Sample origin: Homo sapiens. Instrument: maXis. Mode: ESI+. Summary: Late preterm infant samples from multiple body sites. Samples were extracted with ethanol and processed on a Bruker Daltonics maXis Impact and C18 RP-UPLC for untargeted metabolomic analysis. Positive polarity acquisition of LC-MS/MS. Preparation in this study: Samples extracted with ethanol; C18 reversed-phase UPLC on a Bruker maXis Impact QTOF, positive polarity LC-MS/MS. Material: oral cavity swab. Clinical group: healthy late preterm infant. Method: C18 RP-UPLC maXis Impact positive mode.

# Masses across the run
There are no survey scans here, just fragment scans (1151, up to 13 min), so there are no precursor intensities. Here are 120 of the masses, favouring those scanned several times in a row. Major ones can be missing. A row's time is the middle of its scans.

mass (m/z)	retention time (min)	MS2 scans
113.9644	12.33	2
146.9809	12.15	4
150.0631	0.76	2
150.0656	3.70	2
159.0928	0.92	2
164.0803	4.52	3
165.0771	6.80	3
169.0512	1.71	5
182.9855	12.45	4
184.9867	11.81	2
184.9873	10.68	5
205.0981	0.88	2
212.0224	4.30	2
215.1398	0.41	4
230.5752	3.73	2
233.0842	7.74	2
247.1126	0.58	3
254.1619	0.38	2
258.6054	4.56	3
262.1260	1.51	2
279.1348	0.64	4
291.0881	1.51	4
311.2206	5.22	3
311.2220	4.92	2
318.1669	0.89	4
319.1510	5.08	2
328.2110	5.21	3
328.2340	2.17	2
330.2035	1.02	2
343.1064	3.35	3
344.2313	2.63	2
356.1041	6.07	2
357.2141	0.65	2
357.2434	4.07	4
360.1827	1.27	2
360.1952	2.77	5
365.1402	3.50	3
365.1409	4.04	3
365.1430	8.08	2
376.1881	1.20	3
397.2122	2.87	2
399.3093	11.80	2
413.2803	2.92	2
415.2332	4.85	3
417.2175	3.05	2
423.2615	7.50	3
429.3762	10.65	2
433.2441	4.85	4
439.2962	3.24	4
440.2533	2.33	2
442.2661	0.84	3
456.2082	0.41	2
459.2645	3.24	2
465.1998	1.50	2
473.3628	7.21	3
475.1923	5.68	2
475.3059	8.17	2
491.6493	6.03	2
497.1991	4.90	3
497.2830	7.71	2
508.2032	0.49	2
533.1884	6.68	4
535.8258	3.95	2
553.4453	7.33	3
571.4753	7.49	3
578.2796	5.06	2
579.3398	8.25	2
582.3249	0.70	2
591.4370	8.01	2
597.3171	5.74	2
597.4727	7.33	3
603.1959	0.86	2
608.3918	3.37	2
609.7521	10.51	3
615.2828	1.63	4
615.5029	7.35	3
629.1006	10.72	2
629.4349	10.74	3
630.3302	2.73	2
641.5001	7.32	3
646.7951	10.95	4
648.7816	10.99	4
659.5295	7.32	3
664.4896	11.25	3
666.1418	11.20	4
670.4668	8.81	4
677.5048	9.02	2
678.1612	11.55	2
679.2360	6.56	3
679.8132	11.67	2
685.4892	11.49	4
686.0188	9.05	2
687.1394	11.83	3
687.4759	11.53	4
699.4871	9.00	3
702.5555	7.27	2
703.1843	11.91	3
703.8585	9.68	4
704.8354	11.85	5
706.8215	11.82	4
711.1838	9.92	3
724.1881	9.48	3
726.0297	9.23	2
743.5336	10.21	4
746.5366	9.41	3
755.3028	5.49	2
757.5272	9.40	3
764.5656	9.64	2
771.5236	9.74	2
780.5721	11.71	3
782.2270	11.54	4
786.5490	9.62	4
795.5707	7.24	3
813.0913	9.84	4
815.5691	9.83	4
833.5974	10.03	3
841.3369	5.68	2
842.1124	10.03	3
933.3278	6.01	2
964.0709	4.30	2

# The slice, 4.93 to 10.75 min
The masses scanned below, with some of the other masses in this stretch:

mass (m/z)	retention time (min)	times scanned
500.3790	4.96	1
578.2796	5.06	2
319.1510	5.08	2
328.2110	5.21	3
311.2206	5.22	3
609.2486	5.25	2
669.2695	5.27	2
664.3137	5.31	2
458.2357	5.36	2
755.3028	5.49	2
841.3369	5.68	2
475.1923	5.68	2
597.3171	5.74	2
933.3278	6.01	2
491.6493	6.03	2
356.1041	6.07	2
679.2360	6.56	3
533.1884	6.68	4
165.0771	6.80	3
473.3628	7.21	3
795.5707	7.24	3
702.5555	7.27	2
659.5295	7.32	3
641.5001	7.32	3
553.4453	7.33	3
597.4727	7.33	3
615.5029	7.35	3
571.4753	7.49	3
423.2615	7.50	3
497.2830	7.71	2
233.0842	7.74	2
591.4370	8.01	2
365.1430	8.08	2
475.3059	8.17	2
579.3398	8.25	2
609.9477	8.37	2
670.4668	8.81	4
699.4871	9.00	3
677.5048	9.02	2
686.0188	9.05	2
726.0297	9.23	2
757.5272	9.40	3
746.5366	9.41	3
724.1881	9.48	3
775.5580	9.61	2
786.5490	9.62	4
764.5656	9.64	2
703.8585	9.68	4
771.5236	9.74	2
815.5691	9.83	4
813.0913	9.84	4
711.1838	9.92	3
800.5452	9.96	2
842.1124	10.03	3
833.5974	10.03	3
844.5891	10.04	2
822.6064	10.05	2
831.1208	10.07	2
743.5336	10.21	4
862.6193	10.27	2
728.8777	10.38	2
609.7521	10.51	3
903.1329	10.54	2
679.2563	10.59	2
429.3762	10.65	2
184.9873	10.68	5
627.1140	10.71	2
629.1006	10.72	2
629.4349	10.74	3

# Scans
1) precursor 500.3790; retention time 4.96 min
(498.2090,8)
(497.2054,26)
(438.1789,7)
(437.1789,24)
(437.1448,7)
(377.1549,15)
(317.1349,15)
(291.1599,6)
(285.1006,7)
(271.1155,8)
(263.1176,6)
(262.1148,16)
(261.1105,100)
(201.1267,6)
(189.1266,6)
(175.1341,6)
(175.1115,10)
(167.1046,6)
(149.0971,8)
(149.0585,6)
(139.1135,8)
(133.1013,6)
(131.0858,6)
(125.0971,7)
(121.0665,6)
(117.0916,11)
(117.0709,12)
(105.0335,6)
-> Ion formula probably C24H54NO9+. The call may need more than this one scan.

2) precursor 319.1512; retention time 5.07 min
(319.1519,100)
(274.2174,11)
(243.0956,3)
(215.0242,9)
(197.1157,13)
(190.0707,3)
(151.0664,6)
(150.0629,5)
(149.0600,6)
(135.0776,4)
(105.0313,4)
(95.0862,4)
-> Likely formula C16H24O5 ([M+Na]+, ion C16H24NaO5+).

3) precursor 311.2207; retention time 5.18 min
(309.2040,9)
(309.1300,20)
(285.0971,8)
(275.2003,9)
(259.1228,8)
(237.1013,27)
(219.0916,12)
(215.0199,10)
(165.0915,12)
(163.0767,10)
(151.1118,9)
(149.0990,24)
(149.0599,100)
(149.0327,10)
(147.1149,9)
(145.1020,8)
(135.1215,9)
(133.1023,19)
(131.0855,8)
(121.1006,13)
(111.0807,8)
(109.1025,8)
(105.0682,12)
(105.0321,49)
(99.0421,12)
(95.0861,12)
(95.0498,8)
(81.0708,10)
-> Composition C18H31O4+; not identified further. A better scan would help confirm this.
Peak assignments: 81.0708 C6H9+; 95.0498 C6H7O+; 95.0861 C7H11+; 109.1025 C8H13+; 111.0807 C7H11O+; 121.1006 C9H13+; 131.0855 C10H11+; 133.1023 C10H13+; 145.1020 C11H13+; 149.0599 C9H9O2+; 151.1118 C10H15O+; 163.0767 C10H11O2+; 165.0915 C10H13O2+; 275.2003 C18H27O2+

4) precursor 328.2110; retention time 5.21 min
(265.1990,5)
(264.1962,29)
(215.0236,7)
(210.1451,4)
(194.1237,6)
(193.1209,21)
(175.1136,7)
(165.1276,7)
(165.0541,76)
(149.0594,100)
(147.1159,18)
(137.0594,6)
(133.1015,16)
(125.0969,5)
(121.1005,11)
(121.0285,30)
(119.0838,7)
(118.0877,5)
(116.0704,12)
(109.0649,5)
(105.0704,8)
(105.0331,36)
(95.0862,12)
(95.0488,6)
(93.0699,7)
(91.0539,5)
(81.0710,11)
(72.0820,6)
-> Composition C17H30NO5+; not identified further.
Peak assignments: 81.0710 C6H9+; 91.0539 C7H7+; 93.0699 C7H9+; 95.0488 C6H7O+; 95.0862 C7H11+; 105.0331 C7H5O+; 105.0704 C8H9+; 109.0649 C7H9O+; 121.0285 C7H5O2+; 121.1005 C9H13+; 125.0969 C8H13O+; 133.1015 C10H13+; 137.0594 C8H9O2+; 149.0594 C9H9O2+; 165.0541 C9H9O3+; 165.1276 C11H17O+; 175.1136 C12H15O+; 264.1962 C16H26NO2+

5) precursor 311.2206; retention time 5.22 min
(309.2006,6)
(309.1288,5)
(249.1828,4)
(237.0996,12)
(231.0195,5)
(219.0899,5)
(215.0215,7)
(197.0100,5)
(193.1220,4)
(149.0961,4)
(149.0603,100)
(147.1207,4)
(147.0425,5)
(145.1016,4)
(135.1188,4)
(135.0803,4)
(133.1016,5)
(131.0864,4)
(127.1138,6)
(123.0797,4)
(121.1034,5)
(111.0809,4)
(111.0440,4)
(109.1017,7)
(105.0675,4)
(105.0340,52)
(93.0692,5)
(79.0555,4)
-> Composition C18H31O4+; not identified further. A better scan would help confirm this.
Peak assignments: 79.0555 C6H7+; 93.0692 C7H9+; 105.0340 C7H5O+; 109.1017 C8H13+; 111.0440 C6H7O2+; 111.0809 C7H11O+; 121.1034 C9H13+; 123.0797 C8H11O+; 127.1138 C8H15O+; 131.0864 C10H11+; 133.1016 C10H13+; 135.0803 C9H11O+; 135.1188 C10H15+; 145.1016 C11H13+; 149.0603 C9H9O2+; 149.0961 C10H13O+; 193.1220 C12H17O2+

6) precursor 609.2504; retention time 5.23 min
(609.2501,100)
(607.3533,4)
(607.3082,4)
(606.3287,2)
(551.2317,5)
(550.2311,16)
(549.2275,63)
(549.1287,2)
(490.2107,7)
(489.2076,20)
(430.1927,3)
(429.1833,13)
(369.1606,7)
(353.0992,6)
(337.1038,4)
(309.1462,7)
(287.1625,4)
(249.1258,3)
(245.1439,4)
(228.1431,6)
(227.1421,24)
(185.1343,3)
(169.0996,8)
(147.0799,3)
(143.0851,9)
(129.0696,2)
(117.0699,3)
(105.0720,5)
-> Ion formula probably C28H42NaO13+. A better scan would help confirm this.

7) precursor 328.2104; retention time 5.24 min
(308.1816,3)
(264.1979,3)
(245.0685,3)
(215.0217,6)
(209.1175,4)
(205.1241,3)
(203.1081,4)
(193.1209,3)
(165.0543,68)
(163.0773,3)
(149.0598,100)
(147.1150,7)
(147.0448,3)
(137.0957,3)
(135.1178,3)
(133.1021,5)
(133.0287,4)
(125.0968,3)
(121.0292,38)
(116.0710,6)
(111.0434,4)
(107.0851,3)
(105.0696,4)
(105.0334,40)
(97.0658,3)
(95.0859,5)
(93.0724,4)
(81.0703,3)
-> Likely formula C17H26O5 ([M+NH4]+, ion C17H30NO5+).
Peak assignments: 95.0859 C7H11+; 105.0334 C7H5O+; 105.0696 C8H9+; 121.0292 C7H5O2+; 133.1021 C10H13+; 149.0598 C9H9O2+; 165.0543 C9H9O3+

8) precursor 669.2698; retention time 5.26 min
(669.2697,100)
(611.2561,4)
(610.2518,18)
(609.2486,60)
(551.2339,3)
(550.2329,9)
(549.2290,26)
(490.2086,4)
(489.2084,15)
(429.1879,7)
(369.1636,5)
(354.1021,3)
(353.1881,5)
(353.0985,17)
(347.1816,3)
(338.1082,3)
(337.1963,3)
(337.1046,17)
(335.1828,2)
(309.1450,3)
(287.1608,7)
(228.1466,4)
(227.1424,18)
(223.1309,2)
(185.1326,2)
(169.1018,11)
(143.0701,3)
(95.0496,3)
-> Ion formula probably C30H46NaO15+. A better scan would help confirm this.
Peak assignments: 95.0496 C6H7O+; 169.1018 C13H13+; 287.1608 C16H24NaO3+; 309.1450 C18H22NaO3+; 429.1879 C22H30NaO7+; 489.2084 C24H34NaO9+; 549.2290 C26H38NaO11+; 669.2697 precursor

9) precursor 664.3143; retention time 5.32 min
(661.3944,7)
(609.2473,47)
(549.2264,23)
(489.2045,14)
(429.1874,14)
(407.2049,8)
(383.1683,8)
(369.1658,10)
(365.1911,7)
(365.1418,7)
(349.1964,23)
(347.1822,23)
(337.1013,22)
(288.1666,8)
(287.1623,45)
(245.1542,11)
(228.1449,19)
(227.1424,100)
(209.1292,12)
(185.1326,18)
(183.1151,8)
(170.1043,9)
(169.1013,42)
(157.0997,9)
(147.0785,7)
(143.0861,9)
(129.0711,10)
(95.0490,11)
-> Ion formula probably C30H50NO15+. Another ion of the same compound would help confirm this.
Peak assignments: 95.0490 C6H7O+; 129.0711 C10H9+; 143.0861 C11H11+; 169.1013 C13H13+; 185.1326 C14H17+; 227.1424 C16H19O+; 245.1542 C16H21O2+; 347.1822 C27H23+; 349.1964 C27H25+; 365.1418 C22H21O5+; 365.1911 C27H25O+; 407.2049 C22H31O7+; 489.2045 C22H33O12+; 549.2264 C24H37O14+

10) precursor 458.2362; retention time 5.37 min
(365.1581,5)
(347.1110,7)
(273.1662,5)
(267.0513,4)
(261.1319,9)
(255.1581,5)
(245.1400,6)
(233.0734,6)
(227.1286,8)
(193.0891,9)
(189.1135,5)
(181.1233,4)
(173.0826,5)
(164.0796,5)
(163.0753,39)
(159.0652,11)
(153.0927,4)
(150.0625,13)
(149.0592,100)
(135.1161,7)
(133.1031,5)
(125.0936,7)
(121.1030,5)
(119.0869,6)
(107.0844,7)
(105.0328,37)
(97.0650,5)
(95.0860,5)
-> Ion formula probably C22H36NO9+. A better scan would help confirm this.
Peak assignments: 95.0860 C7H11+; 97.0650 C6H9O+; 105.0328 C7H5O+; 119.0869 C9H11+; 121.1030 C9H13+; 133.1031 C10H13+; 135.1161 C10H15+; 149.0592 C9H9O2+; 159.0652 C7H11O4+; 163.0753 C10H11O2+; 173.0826 C8H13O4+; 181.1233 C11H17O2+; 189.1135 C9H17O4+; 193.0891 C11H13O3+; 227.1286 C12H19O4+; 245.1400 C12H21O5+; 255.1581 C14H23O4+

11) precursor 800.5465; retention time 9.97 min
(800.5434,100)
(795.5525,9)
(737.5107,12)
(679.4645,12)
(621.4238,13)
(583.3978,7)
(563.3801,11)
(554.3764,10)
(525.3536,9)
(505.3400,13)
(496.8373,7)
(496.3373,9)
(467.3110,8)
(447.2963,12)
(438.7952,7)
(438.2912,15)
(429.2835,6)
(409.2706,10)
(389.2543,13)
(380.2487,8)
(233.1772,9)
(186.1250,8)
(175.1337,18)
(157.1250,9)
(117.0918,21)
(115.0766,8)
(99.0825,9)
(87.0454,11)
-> Fragments with one fitting formula: 157.1250 C9H17O2+, 99.0825 C6H11O+, 87.0454 C4H7O2+.

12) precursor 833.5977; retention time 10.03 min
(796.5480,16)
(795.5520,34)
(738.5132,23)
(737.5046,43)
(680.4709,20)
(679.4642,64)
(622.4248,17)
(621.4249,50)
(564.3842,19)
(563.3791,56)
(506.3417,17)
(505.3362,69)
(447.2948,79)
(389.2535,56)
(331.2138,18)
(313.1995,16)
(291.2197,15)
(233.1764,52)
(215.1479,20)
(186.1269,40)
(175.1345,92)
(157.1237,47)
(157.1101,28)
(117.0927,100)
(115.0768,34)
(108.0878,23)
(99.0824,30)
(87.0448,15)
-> Fragments with one fitting formula: 99.0824 C6H11O+, 87.0448 C4H7O2+.

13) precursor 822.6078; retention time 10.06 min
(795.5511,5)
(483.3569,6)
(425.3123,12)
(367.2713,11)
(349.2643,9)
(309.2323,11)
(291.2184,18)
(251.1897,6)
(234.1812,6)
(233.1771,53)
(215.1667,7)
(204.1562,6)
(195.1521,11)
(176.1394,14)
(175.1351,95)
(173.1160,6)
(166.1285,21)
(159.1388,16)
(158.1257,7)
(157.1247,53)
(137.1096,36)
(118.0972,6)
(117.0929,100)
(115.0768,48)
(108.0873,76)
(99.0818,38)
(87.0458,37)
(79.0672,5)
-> Fragments with one fitting formula: 157.1247 C9H17O2+, 137.1096 C8H13N2+, 87.0458 C4H7O2+.

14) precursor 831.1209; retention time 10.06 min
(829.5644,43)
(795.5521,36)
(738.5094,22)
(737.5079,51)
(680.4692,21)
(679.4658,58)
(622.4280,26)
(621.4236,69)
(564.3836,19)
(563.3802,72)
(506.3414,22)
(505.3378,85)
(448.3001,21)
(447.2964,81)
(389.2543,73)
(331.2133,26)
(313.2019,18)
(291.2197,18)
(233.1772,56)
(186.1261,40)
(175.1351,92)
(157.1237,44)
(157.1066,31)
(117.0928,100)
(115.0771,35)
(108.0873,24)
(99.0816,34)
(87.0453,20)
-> Fragments with one fitting formula: 87.0453 C4H7O2+.

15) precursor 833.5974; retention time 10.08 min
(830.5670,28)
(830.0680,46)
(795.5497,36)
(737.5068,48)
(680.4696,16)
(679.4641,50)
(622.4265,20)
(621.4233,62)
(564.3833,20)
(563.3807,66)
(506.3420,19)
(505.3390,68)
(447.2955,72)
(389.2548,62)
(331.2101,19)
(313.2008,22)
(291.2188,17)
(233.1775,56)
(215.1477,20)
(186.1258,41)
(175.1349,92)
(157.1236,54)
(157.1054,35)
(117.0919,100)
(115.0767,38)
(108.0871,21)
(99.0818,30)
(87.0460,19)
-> Fragments with one fitting formula: 87.0460 C4H7O2+.

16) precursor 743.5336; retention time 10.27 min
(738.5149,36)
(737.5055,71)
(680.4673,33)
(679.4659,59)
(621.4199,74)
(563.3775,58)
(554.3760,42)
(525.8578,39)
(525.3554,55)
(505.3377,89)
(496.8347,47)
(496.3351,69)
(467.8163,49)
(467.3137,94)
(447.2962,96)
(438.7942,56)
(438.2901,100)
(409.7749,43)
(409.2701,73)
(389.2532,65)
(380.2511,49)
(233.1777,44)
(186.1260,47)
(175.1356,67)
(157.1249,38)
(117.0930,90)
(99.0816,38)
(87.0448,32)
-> Fragments with one fitting formula: 157.1249 C9H17O2+, 87.0448 C4H7O2+.

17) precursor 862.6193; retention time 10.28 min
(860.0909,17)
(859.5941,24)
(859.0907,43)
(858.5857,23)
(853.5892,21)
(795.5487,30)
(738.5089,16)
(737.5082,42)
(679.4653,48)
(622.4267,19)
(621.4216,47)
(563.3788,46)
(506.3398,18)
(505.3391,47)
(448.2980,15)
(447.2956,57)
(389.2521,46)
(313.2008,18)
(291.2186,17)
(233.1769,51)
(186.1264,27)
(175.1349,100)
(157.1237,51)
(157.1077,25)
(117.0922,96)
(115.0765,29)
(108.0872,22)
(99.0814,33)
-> Unknown.

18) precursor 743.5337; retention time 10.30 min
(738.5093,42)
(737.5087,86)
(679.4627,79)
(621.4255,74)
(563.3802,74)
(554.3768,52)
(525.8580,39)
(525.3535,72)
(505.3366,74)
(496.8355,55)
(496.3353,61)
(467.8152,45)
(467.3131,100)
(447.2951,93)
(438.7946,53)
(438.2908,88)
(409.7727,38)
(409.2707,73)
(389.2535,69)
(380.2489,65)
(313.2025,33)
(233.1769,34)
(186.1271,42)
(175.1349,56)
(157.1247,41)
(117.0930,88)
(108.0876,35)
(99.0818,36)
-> Fragments with one fitting formula: 157.1247 C9H17O2+.

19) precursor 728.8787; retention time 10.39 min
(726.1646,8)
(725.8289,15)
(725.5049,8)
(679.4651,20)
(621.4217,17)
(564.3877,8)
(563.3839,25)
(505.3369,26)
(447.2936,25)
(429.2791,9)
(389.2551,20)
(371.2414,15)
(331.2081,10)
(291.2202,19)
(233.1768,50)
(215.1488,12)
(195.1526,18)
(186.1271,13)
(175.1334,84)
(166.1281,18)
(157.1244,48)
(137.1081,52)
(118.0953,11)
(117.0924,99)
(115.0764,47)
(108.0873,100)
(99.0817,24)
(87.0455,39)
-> Fragments with one fitting formula: 87.0455 C4H7O2+.

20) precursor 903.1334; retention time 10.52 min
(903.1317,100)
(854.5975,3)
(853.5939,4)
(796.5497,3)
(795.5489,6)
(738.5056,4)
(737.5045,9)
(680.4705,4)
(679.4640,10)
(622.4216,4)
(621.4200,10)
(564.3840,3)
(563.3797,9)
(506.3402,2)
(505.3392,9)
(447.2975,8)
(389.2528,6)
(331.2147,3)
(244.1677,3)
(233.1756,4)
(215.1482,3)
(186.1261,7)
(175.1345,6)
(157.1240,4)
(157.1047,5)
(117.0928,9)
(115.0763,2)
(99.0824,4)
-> Fragments with one fitting formula: 99.0824 C6H11O+.

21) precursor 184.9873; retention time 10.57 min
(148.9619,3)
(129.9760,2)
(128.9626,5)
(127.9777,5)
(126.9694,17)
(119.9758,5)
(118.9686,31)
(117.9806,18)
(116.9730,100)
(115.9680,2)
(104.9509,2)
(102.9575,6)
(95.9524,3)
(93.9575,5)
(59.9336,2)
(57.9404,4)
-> Reads as inorganic or metal-containing ion.

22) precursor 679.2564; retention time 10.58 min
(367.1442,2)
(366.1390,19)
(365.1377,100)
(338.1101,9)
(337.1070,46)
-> Ranked ion formulas (unconfirmed): C40H39O10+, score 0.18.

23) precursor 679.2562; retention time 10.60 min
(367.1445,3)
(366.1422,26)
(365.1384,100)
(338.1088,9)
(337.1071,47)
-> Ranked ion formulas (unconfirmed): C40H39O10+, score 0.14.

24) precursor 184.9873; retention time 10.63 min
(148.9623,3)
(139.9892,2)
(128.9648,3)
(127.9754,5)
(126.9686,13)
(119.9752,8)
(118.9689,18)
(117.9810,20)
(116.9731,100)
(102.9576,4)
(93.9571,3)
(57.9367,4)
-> Reads as inorganic or metal-containing ion.

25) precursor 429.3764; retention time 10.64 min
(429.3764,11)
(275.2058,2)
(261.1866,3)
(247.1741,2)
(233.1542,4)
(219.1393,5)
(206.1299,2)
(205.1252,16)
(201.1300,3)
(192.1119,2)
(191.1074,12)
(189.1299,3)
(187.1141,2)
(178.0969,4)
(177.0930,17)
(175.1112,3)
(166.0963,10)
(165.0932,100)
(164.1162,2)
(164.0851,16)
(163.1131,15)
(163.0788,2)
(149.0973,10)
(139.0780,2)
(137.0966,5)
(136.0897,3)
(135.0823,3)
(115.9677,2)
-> Likely formula C29H48O2 ([M+H]+, ion C29H49O2+).
Peak assignments: 137.0966 C9H13O+; 149.0973 C10H13O+; 163.1131 C11H15O+; 165.0932 C10H13O2+; 177.0930 C11H13O2+; 191.1074 C12H15O2+; 205.1252 C13H17O2+; 219.1393 C14H19O2+; 233.1542 C15H21O2+; 429.3764 precursor

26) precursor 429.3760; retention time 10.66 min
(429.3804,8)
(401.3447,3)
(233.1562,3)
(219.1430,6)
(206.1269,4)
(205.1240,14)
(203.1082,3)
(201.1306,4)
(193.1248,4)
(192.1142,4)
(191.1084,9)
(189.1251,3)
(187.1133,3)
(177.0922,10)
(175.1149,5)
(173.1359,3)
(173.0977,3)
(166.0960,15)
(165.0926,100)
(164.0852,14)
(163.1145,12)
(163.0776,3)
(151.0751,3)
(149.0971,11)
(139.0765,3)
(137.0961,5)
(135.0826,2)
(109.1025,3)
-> Likely formula C29H48O2 ([M+H]+, ion C29H49O2+).
Peak assignments: 137.0961 C9H13O+; 149.0971 C10H13O+; 163.1145 C11H15O+; 165.0926 C10H13O2+; 177.0922 C11H13O2+; 191.1084 C12H15O2+; 193.1248 C12H17O2+; 205.1240 C13H17O2+; 429.3804 precursor

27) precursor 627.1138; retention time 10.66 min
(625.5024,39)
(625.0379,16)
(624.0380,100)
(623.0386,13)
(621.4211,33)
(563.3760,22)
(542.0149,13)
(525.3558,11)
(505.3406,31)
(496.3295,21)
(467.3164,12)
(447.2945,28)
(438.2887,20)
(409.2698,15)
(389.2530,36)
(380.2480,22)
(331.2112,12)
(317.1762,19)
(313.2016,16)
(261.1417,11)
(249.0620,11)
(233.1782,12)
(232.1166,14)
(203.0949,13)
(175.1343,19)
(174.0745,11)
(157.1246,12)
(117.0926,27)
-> Fragments with one fitting formula: 157.1246 C9H17O2+.

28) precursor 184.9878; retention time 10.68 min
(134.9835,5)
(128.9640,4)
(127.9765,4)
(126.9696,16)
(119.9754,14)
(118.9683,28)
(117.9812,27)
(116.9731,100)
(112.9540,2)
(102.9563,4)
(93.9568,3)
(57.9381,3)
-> Reads as inorganic or metal-containing ion.

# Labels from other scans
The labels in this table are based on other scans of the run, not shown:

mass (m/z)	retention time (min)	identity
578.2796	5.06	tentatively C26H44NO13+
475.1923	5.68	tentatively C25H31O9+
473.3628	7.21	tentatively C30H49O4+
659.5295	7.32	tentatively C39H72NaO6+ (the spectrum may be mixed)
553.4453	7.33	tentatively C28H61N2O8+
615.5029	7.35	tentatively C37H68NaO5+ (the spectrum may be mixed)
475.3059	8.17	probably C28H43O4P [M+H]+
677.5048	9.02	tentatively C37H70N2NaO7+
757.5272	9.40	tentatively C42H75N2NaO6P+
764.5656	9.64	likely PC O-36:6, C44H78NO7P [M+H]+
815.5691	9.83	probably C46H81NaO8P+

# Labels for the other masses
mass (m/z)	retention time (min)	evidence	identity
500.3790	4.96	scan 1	tentatively C24H54NO9+
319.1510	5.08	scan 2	probably C16H24O5 [M+Na]+
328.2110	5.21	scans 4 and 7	probably C17H26O5 [M+NH4]+
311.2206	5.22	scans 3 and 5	probably C18H31O4+
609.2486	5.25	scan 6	tentatively C28H42NaO13+
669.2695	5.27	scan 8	tentatively C30H46NaO15+
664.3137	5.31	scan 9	tentatively C30H50NO15+
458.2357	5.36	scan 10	tentatively C22H36NO9+
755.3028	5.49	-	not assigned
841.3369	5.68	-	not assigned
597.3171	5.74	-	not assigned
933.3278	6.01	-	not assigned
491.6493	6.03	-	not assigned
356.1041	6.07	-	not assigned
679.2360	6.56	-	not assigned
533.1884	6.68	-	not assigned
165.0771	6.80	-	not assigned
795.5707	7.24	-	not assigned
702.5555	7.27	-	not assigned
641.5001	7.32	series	probably an ethoxylated polymer, in a series with steps of C2H4O
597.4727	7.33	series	probably an ethoxylated polymer, in a series with steps of C2H4O
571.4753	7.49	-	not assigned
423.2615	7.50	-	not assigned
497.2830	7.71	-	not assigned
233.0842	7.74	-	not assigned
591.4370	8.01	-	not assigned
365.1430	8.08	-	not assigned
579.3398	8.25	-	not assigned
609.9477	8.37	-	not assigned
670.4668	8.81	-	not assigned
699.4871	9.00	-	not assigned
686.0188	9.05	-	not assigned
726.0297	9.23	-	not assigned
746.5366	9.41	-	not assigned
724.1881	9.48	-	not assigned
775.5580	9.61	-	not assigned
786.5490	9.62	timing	probably [M+Na]+ of the molecule that gives 764.5656 (likely PC O-36:6)
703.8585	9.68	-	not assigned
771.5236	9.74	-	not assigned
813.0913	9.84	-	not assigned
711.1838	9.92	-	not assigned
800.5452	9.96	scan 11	not assigned
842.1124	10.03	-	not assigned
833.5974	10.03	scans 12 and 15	not assigned
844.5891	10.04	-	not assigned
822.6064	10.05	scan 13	not assigned
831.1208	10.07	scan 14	not assigned
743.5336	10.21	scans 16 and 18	not assigned
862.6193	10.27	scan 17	not assigned
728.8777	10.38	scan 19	not assigned
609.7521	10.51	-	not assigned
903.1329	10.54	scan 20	not assigned
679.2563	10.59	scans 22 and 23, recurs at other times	not assigned (perhaps background, or a peak's tail)
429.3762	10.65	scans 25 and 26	probably C29H48O2 [M+H]+
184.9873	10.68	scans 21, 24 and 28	probably an inorganic or metal-containing ion
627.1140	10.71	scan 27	not assigned
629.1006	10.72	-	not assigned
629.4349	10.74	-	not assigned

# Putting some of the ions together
- At 9.64 min, 2 masses probably come from one molecule, likely PC O-36:6 (C44H78NO7P): 764.5656 [M+H]+ and 786.5490 [M+Na]+.